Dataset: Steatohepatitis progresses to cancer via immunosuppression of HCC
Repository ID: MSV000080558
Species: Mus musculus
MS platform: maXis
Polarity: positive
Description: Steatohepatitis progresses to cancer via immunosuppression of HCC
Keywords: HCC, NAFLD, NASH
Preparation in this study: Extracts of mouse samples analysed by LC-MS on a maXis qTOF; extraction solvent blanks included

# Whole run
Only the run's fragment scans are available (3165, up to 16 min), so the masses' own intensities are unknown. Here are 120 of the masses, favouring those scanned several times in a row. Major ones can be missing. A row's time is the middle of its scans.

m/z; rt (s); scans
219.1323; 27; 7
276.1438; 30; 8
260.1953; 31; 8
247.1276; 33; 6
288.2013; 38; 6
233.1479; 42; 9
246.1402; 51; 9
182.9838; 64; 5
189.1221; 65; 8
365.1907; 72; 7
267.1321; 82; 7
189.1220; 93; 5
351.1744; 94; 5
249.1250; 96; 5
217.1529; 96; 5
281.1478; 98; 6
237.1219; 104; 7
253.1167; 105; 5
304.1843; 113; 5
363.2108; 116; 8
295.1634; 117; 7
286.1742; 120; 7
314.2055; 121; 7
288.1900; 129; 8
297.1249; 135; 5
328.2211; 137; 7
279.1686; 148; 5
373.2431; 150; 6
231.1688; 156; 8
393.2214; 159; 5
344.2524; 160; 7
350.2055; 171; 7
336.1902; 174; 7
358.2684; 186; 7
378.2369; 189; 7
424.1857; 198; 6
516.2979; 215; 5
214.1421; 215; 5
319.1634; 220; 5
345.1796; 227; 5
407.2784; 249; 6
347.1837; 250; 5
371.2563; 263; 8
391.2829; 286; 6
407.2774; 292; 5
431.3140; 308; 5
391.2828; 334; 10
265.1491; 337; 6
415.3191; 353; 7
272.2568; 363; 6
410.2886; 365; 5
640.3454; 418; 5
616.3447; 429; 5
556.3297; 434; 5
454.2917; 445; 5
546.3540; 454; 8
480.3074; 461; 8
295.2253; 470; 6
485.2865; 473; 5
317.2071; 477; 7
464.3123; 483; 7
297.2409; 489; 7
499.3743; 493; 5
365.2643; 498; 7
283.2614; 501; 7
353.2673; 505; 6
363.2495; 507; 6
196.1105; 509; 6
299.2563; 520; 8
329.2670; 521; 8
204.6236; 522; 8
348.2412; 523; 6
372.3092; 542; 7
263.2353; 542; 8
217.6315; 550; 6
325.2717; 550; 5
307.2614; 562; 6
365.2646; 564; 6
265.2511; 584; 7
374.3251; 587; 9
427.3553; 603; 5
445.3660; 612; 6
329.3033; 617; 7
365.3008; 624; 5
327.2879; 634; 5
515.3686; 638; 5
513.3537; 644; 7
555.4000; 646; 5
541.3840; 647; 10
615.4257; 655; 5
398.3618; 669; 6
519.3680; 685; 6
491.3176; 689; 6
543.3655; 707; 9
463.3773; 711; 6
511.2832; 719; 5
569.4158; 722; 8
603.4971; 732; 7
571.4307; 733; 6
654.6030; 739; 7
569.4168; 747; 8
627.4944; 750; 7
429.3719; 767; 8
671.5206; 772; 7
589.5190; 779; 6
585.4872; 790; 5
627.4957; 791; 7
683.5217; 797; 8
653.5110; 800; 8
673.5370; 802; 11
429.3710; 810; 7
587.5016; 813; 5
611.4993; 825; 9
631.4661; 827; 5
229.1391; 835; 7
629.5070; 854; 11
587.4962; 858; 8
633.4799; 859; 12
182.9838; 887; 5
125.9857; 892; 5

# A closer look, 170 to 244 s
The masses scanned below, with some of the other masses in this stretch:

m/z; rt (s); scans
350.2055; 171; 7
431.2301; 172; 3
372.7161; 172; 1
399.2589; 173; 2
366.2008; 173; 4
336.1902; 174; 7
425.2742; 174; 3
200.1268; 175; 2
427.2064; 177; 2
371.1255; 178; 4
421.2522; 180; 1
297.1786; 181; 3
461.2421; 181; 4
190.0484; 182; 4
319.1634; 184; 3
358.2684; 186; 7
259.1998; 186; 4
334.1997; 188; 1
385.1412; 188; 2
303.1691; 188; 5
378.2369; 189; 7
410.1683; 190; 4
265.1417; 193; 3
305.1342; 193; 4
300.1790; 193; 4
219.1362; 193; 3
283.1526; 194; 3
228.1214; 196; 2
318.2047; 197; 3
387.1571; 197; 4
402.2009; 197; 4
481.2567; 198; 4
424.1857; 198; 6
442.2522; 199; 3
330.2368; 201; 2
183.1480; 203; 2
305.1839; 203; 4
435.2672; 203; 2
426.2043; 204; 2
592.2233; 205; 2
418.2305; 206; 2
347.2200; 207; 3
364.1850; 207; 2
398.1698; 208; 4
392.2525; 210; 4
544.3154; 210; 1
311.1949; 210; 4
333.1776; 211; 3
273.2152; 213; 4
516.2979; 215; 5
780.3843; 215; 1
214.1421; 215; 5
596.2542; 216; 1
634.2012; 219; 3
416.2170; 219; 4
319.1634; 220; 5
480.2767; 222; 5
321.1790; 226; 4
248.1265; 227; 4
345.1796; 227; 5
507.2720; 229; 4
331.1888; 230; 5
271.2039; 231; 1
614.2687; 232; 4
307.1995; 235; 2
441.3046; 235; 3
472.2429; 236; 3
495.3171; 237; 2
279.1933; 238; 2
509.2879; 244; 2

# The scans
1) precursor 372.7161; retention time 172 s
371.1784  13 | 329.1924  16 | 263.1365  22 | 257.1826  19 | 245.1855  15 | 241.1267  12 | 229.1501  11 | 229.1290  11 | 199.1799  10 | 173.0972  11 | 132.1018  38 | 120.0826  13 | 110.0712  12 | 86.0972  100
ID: Small ions: 86.0972 C5H12N+. Possible markers: 86.0972 (leucine or isoleucine immonium).

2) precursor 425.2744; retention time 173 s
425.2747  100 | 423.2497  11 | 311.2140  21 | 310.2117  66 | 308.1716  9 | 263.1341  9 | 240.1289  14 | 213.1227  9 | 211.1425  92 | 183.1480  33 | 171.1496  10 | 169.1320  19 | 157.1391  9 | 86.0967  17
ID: C21H37N4O5+; most likely C21H36N4O5 as [M+H]+. No structure assigned. Confidence 0.93.
Peaks:
- 425.2747: precursor
- 310.2117: C16H28N3O3+ (C5H9NO2 lost)
- 263.1341: C9H19N4O5+ (C12H18 lost)
- 213.1227: C10H17N2O3+
- 211.1425: C11H19N2O2+
- 183.1480: C10H19N2O+
- 171.1496: C9H19N2O+
- 169.1320: C9H17N2O+
- 86.0967: C5H12N+
Structure candidates for C21H36N4O5 [M+H]+, most likely first:
- CC(C)CC(N)C(=O)N1CCCC1C(=O)NC(C(=O)N1CCCC1C(=O)O)C(C)C (in silico) (7%)
- CCC(C)C(N)C(=O)N1CCCC1C(=O)NC(C(=O)N1CCCC1C(=O)O)C(C)C (in silico) (5%)
- something else (88%)

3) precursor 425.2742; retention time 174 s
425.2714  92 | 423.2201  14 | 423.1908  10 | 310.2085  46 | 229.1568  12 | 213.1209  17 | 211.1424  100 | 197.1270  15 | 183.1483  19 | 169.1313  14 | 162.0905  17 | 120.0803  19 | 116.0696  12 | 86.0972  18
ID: C21H37N4O5+; most likely C21H36N4O5 as [M+H]+. No structure assigned. Confidence 0.94.
Peaks:
- 425.2714: precursor
- 229.1568: C16H21O+ (C5H16N4O4 lost)
- 213.1209: C10H17N2O3+
- 211.1424: C11H19N2O2+
- 197.1270: C10H17N2O2+
- 183.1483: C10H19N2O+
- 162.0905: C10H12NO+
- 120.0803: C8H10N+
- 116.0696: C5H10NO2+
- 86.0972: C5H12N+
Structure candidates for C21H36N4O5 [M+H]+, most likely first:
- CC(C)CC(N)C(=O)N1CCCC1C(=O)NC(C(=O)N1CCCC1C(=O)O)C(C)C (in silico) (9%)
- CCC(C)C(N)C(=O)N1CCCC1C(=O)NC(C(=O)N1CCCC1C(=O)O)C(C)C (in silico) (3%)
- something else (88%)

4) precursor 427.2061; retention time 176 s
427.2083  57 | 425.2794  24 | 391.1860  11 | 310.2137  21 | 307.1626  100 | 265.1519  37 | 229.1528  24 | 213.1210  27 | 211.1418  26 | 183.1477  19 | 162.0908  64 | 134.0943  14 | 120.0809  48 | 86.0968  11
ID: Neutral losses: 2 H2O to 391.1860. Small ions: 120.0809 C8H10N+, 86.0968 C5H12N+. Possible markers: 120.0809 (phenylalanine immonium). Formula candidates: C20H31N2O8+ 0.28.

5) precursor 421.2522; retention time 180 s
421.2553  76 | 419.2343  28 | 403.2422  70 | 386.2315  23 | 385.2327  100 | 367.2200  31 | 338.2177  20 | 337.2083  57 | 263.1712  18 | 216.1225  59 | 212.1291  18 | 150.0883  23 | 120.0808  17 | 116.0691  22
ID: Ion formula probably C19H37N2O8+. Confidence 0.50.
Peaks:
- 421.2553: precursor
- 403.2422: C19H35N2O7+ (H2O lost)
- 385.2327: C19H33N2O6+ (2 H2O lost)
- 367.2200: C19H31N2O5+ (3 H2O lost)
- 338.2177: C15H32NO7+ (C4H5NO lost)
- 216.1225: C10H18NO4+
- 212.1291: C14H16N2+•
- 120.0808: C8H10N+
- 116.0691: C5H10NO2+
Structure candidates for C19H36N2O8 [M+H]+, most likely first:
- CCOC(=O)C(CC(C)C)NC(=O)C(NCC(=O)C(O)C(O)C(O)CO)C(C)C (in silico) (11%)
- something else (89%)

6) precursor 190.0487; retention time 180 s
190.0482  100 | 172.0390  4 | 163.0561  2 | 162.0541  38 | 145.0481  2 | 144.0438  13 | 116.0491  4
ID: Tentative: Kynurenic acid (C10H7NO3, [M+H]+), O=C(O)c1cc(O)c2ccccc2n1, or a close isomer.
Peaks:
- 190.0482: precursor
- 172.0390: C10H6NO2+ (H2O lost)
- 162.0541: C9H8NO2+ (CO lost)
- 144.0438: C9H6NO+ (CH2O2 lost)
- 116.0491: C8H6N+ (C2H2O3 lost)

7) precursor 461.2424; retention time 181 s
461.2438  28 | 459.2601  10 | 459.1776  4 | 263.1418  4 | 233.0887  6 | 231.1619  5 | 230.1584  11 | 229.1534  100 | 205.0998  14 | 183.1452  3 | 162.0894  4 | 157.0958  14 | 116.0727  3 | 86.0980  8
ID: C20H37N4O6S+; most likely C20H36N4O6S as [M+H]+. No structure assigned. Confidence 0.92.
Peaks:
- 461.2438: precursor
- 229.1534: C11H21N2O3+
- 157.0958: C7H13N2O2+
Structure candidates for C20H36N4O6S [M+H]+, most likely first:
- CCC(C)C(NC(=O)C1CCCN1C(=O)C(CCSC)NC(=O)C(N)C(C)O)C(=O)O (in silico) (13%)
- CSCCC(NC(=O)C(N)C(C)O)C(=O)N1CCCC1C(=O)NC(CC(C)C)C(=O)O (in silico) (6%)
- something else (81%)

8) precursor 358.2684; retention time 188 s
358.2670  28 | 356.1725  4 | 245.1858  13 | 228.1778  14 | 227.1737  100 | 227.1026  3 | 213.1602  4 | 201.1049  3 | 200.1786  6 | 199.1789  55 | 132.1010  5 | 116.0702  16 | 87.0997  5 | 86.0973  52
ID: C18H36N3O4+; most likely C18H35N3O4 as [M+H]+. No structure assigned. Confidence 0.98.
Peaks:
- 358.2670: precursor
- 245.1858: C12H25N2O3+ (C6H11NO lost)
- 227.1737: C12H23N2O2+ (C6H13NO2 lost)
- 199.1789: C11H23N2O+ (C7H13NO3 lost)
- 132.1010: C6H14NO2+
- 116.0702: C5H10NO2+
- 86.0973: C5H12N+

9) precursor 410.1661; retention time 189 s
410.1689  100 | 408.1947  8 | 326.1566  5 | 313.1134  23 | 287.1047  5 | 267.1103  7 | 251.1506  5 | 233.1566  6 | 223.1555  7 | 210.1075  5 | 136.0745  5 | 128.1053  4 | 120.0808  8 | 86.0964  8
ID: C20H25N3NaO5+; most likely C20H25N3O5 as [M+Na]+. No structure assigned. Confidence 0.93. Likely class: Carboxylic acids and derivatives. This ion alone may not settle the call.
Peaks:
- 410.1689: precursor
- 326.1566: C17H23N2NaO3+•
- 313.1134: C15H18N2NaO4+ (C5H7NO lost)
- 287.1047: C18H16NaO2+ (C2H9N3O3 lost)
- 251.1506: C15H20N2Na+ (C5H5NO5 lost)
- 223.1555: C13H21NO2+•
- 210.1075: C6H16N3O5+
- 136.0745: C8H10NO+
- 128.1053: C7H14NO+
- 120.0808: C8H10N+
- 86.0964: C5H12N+

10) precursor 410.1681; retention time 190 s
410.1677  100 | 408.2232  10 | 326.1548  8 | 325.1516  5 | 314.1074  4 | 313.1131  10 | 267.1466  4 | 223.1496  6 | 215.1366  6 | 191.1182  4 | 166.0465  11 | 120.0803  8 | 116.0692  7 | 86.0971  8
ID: C20H25N3NaO5+; most likely C20H25N3O5 as [M+Na]+. No structure assigned. This ion alone may not settle the call. Confidence 0.90.
Peaks:
- 410.1677: precursor
- 314.1074: C14H17N3NaO4+ (C6H8O lost)
- 313.1131: C15H18N2NaO4+ (C5H7NO lost)
- 191.1182: C11H15N2O+
- 166.0465: C6H9NNaO3+
- 120.0803: C8H10N+
- 116.0692: C5H10NO2+
- 86.0971: C5H12N+

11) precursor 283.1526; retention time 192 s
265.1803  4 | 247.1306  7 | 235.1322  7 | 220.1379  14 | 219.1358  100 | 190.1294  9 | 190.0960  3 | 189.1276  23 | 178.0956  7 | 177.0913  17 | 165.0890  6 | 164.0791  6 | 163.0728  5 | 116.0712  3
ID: C15H23O5+; most likely C15H22O5 as [M+H]+. No structure assigned. Confidence 0.94.
Peaks:
- 247.1306: C15H19O3+ (2 H2O lost)
- 235.1322: C14H19O3+ (CH4O2 lost)
- 219.1358: C14H19O2+ (CH2O2 + H2O lost)
- 189.1276: C13H17O+ (C2H6O4 lost)
- 177.0913: C11H13O2+ (C4H10O3 lost)

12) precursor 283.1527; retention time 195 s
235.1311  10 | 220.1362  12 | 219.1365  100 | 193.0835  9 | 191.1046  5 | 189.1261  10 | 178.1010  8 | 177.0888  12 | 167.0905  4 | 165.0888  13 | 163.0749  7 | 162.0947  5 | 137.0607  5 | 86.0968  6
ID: C15H23O5+; most likely C15H22O5 as [M+H]+. No structure assigned. Confidence 0.92.
Peaks:
- 235.1311: C14H19O3+ (CH4O2 lost)
- 219.1365: C14H19O2+ (CH2O2 + H2O lost)
- 191.1046: C12H15O2+ (C3H8O3 lost)
- 189.1261: C13H17O+ (C2H6O4 lost)
- 167.0905: C6H15O5+ (C9H8 lost)
- 163.0749: C10H11O2+ (C5H12O3 lost)

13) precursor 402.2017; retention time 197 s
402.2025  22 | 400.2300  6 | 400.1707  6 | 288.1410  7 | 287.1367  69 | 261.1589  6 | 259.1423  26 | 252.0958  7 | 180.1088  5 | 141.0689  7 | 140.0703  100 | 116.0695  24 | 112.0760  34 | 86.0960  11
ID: C21H28N3O5+; most likely C21H27N3O5 as [M+H]+. No structure assigned. Confidence 0.95. Likely class: Polypeptides.
Peaks:
- 402.2025: precursor
- 287.1367: C16H19N2O3+ (C5H9NO2 lost)
- 261.1589: C15H21N2O2+ (C6H7NO3 lost)
- 259.1423: C15H19N2O2+ (C6H9NO3 lost)
- 252.0958: C11H14N3O4+ (C10H14O lost)
- 141.0689: C11H9+
- 140.0703: C7H10NO2+
- 116.0695: C5H10NO2+
- 112.0760: C6H10NO+
- 86.0960: C5H12N+
Structure candidates for C21H27N3O5 [M+H]+, most likely first:
- CC(=O)N1CCCC1C(=O)NC(Cc1ccccc1)C(=O)N1CCCC1C(=O)O (in silico) (23%)
- something else (77%)

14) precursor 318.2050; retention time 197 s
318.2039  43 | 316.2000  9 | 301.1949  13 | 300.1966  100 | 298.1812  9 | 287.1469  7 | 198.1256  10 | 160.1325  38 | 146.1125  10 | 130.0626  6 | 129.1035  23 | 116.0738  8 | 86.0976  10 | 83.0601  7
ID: Ion formula C19H28NO3+; adduct and structure open. Confidence 0.98.
Peaks:
- 318.2039: precursor
- 300.1966: C19H26NO2+ (H2O lost)
- 198.1256: C14H16N+ (C5H12O3 lost)
- 160.1325: C8H18NO2+ (C11H10O lost)

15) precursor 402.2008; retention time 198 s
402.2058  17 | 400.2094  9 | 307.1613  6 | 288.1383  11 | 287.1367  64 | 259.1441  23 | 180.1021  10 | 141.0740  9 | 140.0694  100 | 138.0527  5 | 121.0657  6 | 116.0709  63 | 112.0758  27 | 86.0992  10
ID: C21H28N3O5+; most likely C21H27N3O5 as [M+H]+. No structure assigned. Confidence 0.95.
Peaks:
- 287.1367: C16H19N2O3+ (C5H9NO2 lost)
- 259.1441: C15H19N2O2+ (C6H9NO3 lost)
- 180.1021: C10H14NO2+
- 140.0694: C7H10NO2+
- 116.0709: C5H10NO2+
- 112.0758: C6H10NO+
Structure candidates for C21H27N3O5 [M+H]+, most likely first:
- CC(=O)N1CCCC1C(=O)NC(Cc1ccccc1)C(=O)N1CCCC1C(=O)O (in silico) (23%)
- something else (77%)

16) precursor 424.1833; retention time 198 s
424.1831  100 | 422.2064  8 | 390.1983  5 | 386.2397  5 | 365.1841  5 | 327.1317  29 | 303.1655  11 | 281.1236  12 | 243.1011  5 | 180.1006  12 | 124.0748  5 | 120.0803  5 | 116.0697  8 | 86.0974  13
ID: Comes out with scan 13, and together they fit one molecule, C21H27N3O5, as [M+H]+ there and [M+Na]+ here. The ion is then C21H27N3NaO5+.
Peaks:
- 424.1831: precursor
- 365.1841: C20H26N2NaO3+ (CHNO2 lost)
- 303.1655: C15H24N2NaO3+ (C6H3NO2 lost)
- 281.1236: C15H18N2NaO2+ (C6H9NO3 lost)
- 243.1011: C15H15O3+ (C6H12N3NaO2 lost)
- 180.1006: C10H14NO2+
- 124.0748: C7H10NO+
- 120.0803: C8H10N+
- 116.0697: C5H10NO2+

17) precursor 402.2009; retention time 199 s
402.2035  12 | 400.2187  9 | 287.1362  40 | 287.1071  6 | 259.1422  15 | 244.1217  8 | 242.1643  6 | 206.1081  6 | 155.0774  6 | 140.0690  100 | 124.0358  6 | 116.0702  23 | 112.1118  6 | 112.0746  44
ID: C21H28N3O5+; most likely C21H27N3O5 as [M+H]+. No structure assigned. Confidence 0.93.
Peaks:
- 402.2035: precursor
- 287.1362: C16H19N2O3+ (C5H9NO2 lost)
- 287.1071: C20H15O2+
- 259.1422: C15H19N2O2+ (C6H9NO3 lost)
- 242.1643: C15H20N3+ (C6H8O5 lost)
- 140.0690: C7H10NO2+
- 116.0702: C5H10NO2+
- 112.1118: C7H14N+
- 112.0746: C6H10NO+
Structure candidates for C21H27N3O5 [M+H]+, most likely first:
- CC(=O)N1CCCC1C(=O)NC(Cc1ccccc1)C(=O)N1CCCC1C(=O)O (in silico) (20%)
- something else (80%)

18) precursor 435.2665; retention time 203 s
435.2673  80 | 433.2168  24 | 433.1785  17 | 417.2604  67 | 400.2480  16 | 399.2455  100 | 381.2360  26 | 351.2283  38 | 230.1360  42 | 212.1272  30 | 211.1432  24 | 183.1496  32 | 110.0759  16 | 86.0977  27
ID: Neutral losses: 2 H2O to 399.2455, 3 H2O to 381.2360.

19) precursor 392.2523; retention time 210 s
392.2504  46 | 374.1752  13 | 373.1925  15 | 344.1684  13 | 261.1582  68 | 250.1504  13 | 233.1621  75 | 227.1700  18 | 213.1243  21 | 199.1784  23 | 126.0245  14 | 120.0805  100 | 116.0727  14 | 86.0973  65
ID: Ion formula C21H34N3O4+; adduct and structure open. Confidence 0.91.
Peaks:
- 392.2504: precursor
- 261.1582: C15H21N2O2+ (C6H13NO2 lost)
- 233.1621: C14H21N2O+ (C7H13NO3 lost)
- 213.1243: C13H15N3+•
- 199.1784: C11H23N2O+ (C10H11NO3 lost)
- 120.0805: C8H10N+
- 86.0973: C5H12N+
Structure candidates for C21H33N3O4 [M+H]+, most likely first:
- Ile-Phe-Ile, CCC(C)C(N)C(=O)NC(Cc1ccccc1)C(=O)NC(C(=O)O)C(C)CC (5%)
- Ile-Phe-Leu, CCC(C)C(N)C(=O)NC(Cc1ccccc1)C(=O)NC(CC(C)C)C(=O)O (5%)
- Phe-Leu-Ile, CCC(C)C(NC(=O)C(CC(C)C)NC(=O)C(N)Cc1ccccc1)C(=O)O (4%)
- Leu-Phe-Ile, CCC(C)C(NC(=O)C(Cc1ccccc1)NC(=O)C(N)CC(C)C)C(=O)O (4%)
- Leu-Phe-Leu, CC(C)CC(N)C(=O)NC(Cc1ccccc1)C(=O)NC(CC(C)C)C(=O)O (4%)
- something else (78%)

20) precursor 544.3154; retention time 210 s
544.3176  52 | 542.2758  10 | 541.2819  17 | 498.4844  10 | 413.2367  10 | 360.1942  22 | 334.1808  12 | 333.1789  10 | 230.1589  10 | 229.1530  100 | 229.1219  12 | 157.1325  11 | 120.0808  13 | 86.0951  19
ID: Small ions: 120.0808 C8H10N+, 86.0951 C5H12N+. Possible markers: 86.0951 (leucine or isoleucine immonium).

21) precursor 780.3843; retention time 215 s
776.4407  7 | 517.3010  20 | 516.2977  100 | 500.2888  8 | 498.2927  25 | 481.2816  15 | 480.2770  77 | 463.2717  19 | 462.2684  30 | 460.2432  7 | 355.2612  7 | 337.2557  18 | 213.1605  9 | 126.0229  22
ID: No annotation.

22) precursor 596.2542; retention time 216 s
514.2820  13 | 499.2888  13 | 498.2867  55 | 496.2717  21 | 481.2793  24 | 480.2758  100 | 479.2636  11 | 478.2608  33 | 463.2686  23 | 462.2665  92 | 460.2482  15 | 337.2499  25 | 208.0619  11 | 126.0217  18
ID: [M+H]+ of C26H45NO10S2; a weak lead is 3-Sulfocholyltaurine, CC(CCC(=O)NCCS(=O)(=O)O)C1CCC2C3C(O)CC4CC(OS(=O)(=O)O)CCC4(C)C3CC(O)C12C or something close to it. Confidence 0.52.
Peaks:
- 514.2820: C26H44NO7S+ (H2O3S lost)
- 498.2867: C26H44NO6S+ (H2O4S lost)
- 460.2482: C23H40O7S+•
- 337.2499: C24H33O+
- 208.0619: C7H14NO4S+
- 126.0217: C2H8NO3S+
Structure candidates for C26H45NO10S2 [M+H]+, most likely first:
- 3-Sulfocholyltaurine, CC(CCC(=O)NCCS(=O)(=O)O)C1CCC2C3C(O)CC4CC(OS(=O)(=O)O)CCC4(C)C3CC(O)C12C (32%)
- CC(CCC(=O)NCCS(=O)(=O)O)C1CCC2C3C(OS(=O)(=O)O)CC4CC(O)CCC4(C)C3CC(O)C12C (7%)
- CC(CCC(=O)NCCS(=O)(=O)O)C1CCC2C3C(OS(=O)(=O)O)C(O)C4CC(O)CCC4(C)C3CCC12C (3%)
- something else (58%)

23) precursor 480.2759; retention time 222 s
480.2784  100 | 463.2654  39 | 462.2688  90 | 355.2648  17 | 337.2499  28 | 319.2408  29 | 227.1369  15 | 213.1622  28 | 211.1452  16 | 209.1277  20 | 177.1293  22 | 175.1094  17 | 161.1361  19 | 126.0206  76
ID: Ion formula C26H42NO5S+; adduct and structure open. Possibly formed in the source. Confidence 0.98.
Peaks:
- 480.2784: precursor
- 462.2688: C26H40NO4S+ (H2O lost)
- 355.2648: C21H39O2S+ (C5H3NO3 lost)
- 337.2499: C24H33O+
- 319.2408: C24H31+
- 213.1622: C16H21+
- 177.1293: C9H21OS+
- 161.1361: C9H21S+
- 126.0206: C2H8NO3S+

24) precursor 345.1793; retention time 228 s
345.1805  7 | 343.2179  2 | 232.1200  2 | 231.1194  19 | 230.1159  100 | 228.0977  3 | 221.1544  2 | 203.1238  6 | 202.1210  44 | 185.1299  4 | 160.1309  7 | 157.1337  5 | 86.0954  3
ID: C19H25N2O4+; most likely C19H24N2O4 as [M+H]+. No structure assigned. A better scan would help confirm this. Confidence 0.82.
Peaks:
- 345.1805: precursor
- 230.1159: C14H16NO2+ (C5H9NO2 lost)
- 202.1210: C13H16NO+ (C6H9NO3 lost)
- 157.1337: C8H17N2O+ (C11H8O3 lost)

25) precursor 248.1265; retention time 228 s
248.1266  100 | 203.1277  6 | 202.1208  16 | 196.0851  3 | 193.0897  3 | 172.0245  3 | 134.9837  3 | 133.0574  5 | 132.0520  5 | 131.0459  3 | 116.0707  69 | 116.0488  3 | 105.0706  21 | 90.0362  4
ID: C14H18NO3+; most likely C14H17NO3 as [M+H]+. No structure assigned. A better scan would help confirm this. Confidence 0.86.
Peaks:
- 248.1266: precursor
- 202.1208: C13H16NO+ (CH2O2 lost)
- 116.0707: C5H10NO2+ (C9H8O lost)
- 116.0488: C8H6N+ (C6H12O3 lost)
- 105.0706: C8H9+ (C6H9NO3 lost)

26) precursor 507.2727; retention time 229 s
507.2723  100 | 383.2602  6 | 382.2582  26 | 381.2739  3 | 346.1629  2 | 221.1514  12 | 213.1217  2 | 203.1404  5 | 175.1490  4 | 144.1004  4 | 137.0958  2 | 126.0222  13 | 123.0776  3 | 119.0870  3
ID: Ion formula probably C23H43N2O8S+. Confidence 0.54.
Peaks:
- 221.1514: C14H21O2+
- 213.1217: C10H17N2O3+
- 144.1004: C7H14NO2+
- 137.0958: C9H13O+
- 126.0222: C2H8NO3S+
Structure candidates for C23H42N2O8S [M+H]+, most likely first:
- C[N+](C)(C)CC(CC(=O)[O-])OC(=O)CCCCCCCC=CCCCC(=O)NCCS(=O)(=O)O (in silico) (19%)
- something else (81%)

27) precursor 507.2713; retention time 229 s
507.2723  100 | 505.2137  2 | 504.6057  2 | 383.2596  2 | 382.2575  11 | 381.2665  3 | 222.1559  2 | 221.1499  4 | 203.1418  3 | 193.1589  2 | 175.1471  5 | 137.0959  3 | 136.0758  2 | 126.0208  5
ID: Small ions: 136.0758 C8H10NO+.

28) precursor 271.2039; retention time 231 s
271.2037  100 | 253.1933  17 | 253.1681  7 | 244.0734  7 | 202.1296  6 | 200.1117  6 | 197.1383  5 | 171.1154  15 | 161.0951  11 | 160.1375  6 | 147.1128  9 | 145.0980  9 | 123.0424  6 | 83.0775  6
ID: Ion formula probably C19H27O+.

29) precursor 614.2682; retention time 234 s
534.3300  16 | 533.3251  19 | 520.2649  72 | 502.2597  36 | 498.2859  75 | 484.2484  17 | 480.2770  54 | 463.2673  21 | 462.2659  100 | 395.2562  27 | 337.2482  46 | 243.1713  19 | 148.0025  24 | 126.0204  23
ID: No annotation.

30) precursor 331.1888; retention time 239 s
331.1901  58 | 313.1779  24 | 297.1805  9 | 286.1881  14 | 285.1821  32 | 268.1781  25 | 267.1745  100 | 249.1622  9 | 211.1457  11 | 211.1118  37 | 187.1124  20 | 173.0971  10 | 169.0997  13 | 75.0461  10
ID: [M+H]+ of C20H26O4; a weak lead is 15-Hydroxy-7-oxodehydroabietic acid, CC(C)(O)c1ccc2c(c1)C(=O)CC1C(C)(C(=O)O)CCCC21C or something close to it. Confidence 0.64. Likely class: Prenol lipids.
Peaks:
- 331.1901: precursor
- 313.1779: C20H25O3+ (H2O lost)
- 285.1821: C19H25O2+ (CH2O2 lost)
- 267.1745: C19H23O+ (CH2O2 + H2O lost)
- 249.1622: C19H21+
- 211.1457: C16H19+ (C4H8O4 lost)
- 211.1118: C15H15O+ (C5H12O3 lost)
- 187.1124: C13H15O+ (C7H12O3 lost)
- 169.0997: C13H13+ (C7H14O4 lost)
Structure candidates for C20H26O4 [M+H]+, most likely first:
- 15-Hydroxy-7-oxodehydroabietic acid, CC(C)(O)c1ccc2c(c1)C(=O)CC1C(C)(C(=O)O)CCCC21C (23%)
- C=C(CO)c1ccc2c(c1)C(O)CC1C(C)(C(=O)O)CCCC21C (12%)
- something else (65%)

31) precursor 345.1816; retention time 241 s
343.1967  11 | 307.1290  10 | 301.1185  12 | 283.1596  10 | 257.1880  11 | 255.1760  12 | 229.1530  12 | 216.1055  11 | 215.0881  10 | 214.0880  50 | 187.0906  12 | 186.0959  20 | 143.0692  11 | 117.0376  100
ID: Ion formula probably C19H25N2O4+. A better scan would help confirm this. Some main peaks are unassigned, so the spectrum may be mixed.

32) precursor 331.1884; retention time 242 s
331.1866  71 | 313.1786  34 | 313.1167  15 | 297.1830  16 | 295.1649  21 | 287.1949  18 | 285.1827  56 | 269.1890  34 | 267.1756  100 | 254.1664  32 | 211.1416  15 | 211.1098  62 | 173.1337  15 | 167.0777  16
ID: Ion formula C20H27O4+; adduct and structure open.

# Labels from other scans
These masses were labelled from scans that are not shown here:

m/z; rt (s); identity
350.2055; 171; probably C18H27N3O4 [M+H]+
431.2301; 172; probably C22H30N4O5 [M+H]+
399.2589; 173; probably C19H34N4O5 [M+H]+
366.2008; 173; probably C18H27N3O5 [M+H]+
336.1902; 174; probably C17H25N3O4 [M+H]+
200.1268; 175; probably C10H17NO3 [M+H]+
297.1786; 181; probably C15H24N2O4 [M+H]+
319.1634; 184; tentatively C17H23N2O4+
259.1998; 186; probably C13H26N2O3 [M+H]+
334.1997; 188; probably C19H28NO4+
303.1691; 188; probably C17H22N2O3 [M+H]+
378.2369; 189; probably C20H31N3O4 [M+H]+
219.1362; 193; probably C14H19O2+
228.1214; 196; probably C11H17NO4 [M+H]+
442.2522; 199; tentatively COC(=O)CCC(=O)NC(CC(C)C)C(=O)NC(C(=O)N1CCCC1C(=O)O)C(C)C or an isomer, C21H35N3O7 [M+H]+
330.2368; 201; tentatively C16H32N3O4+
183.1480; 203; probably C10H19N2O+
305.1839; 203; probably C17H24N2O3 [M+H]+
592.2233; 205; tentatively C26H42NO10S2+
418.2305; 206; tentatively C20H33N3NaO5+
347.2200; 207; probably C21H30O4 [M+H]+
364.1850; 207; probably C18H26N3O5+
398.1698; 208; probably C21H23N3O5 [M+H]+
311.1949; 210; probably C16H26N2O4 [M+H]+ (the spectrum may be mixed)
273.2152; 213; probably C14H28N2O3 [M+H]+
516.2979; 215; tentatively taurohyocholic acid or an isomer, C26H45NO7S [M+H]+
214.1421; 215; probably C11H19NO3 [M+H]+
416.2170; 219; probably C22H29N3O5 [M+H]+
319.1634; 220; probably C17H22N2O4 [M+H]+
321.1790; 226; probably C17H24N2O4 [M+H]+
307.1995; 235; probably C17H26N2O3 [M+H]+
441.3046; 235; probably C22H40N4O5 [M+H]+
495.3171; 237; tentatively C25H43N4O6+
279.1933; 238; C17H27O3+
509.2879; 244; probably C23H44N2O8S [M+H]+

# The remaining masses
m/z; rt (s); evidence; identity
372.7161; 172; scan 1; no label
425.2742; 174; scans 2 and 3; probably C21H36N4O5 [M+H]+
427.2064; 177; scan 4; no label
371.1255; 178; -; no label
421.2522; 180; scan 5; tentatively C19H37N2O8+
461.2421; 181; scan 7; probably C20H36N4O6S [M+H]+
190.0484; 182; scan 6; tentatively Kynurenic acid or an isomer, C10H7NO3 [M+H]+
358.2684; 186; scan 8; probably C18H35N3O4 [M+H]+
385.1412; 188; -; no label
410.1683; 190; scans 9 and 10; probably C20H25N3O5 [M+Na]+
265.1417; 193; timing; probably [M+H-H2O]+ of the molecule that gives 283.1526 (C15H22O5)
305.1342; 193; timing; probably [M+Na]+ of the molecule that gives 283.1526 (C15H22O5)
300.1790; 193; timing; probably [M+NH4]+ of the molecule that gives 283.1526 (C15H22O5)
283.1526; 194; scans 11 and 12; probably C15H22O5 [M+H]+
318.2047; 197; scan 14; C19H28NO3+
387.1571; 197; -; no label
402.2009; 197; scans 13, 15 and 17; probably C21H27N3O5 [M+H]+
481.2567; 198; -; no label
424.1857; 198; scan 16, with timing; probably [M+Na]+ of the molecule that gives 402.2009 (C21H27N3O5)
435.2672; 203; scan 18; no label
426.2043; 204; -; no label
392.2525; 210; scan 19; C21H34N3O4+
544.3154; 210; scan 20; no label
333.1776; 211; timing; probably [M+Na]+ of the molecule that gives 311.1949 (C16H26N2O4)
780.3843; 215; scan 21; no label
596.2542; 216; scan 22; tentatively 3-Sulfocholyltaurine or an isomer, C26H45NO10S2 [M+H]+
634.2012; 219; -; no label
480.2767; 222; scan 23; C26H42NO5S+
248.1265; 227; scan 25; probably C14H17NO3 [M+H]+
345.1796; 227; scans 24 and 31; probably C19H24N2O4 [M+H]+
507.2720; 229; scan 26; tentatively C23H43N2O8S+
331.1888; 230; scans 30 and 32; tentatively 15-Hydroxy-7-oxodehydroabietic acid or an isomer, C20H26O4 [M+H]+
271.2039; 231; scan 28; tentatively C19H27O+
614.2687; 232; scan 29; no label
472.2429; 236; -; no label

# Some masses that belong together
- At 194 s, 4 masses probably come from one molecule, C15H22O5: 283.1526 [M+H]+, 305.1342 [M+Na]+, 300.1790 [M+NH4]+ and 265.1417 [M+H-H2O]+.
- At 197 s, 2 masses probably come from one molecule, C21H27N3O5: 402.2009 [M+H]+ and 424.1857 [M+Na]+.
- At 210 s, 2 masses probably come from one molecule, C16H26N2O4: 311.1949 [M+H]+ and 333.1776 [M+Na]+.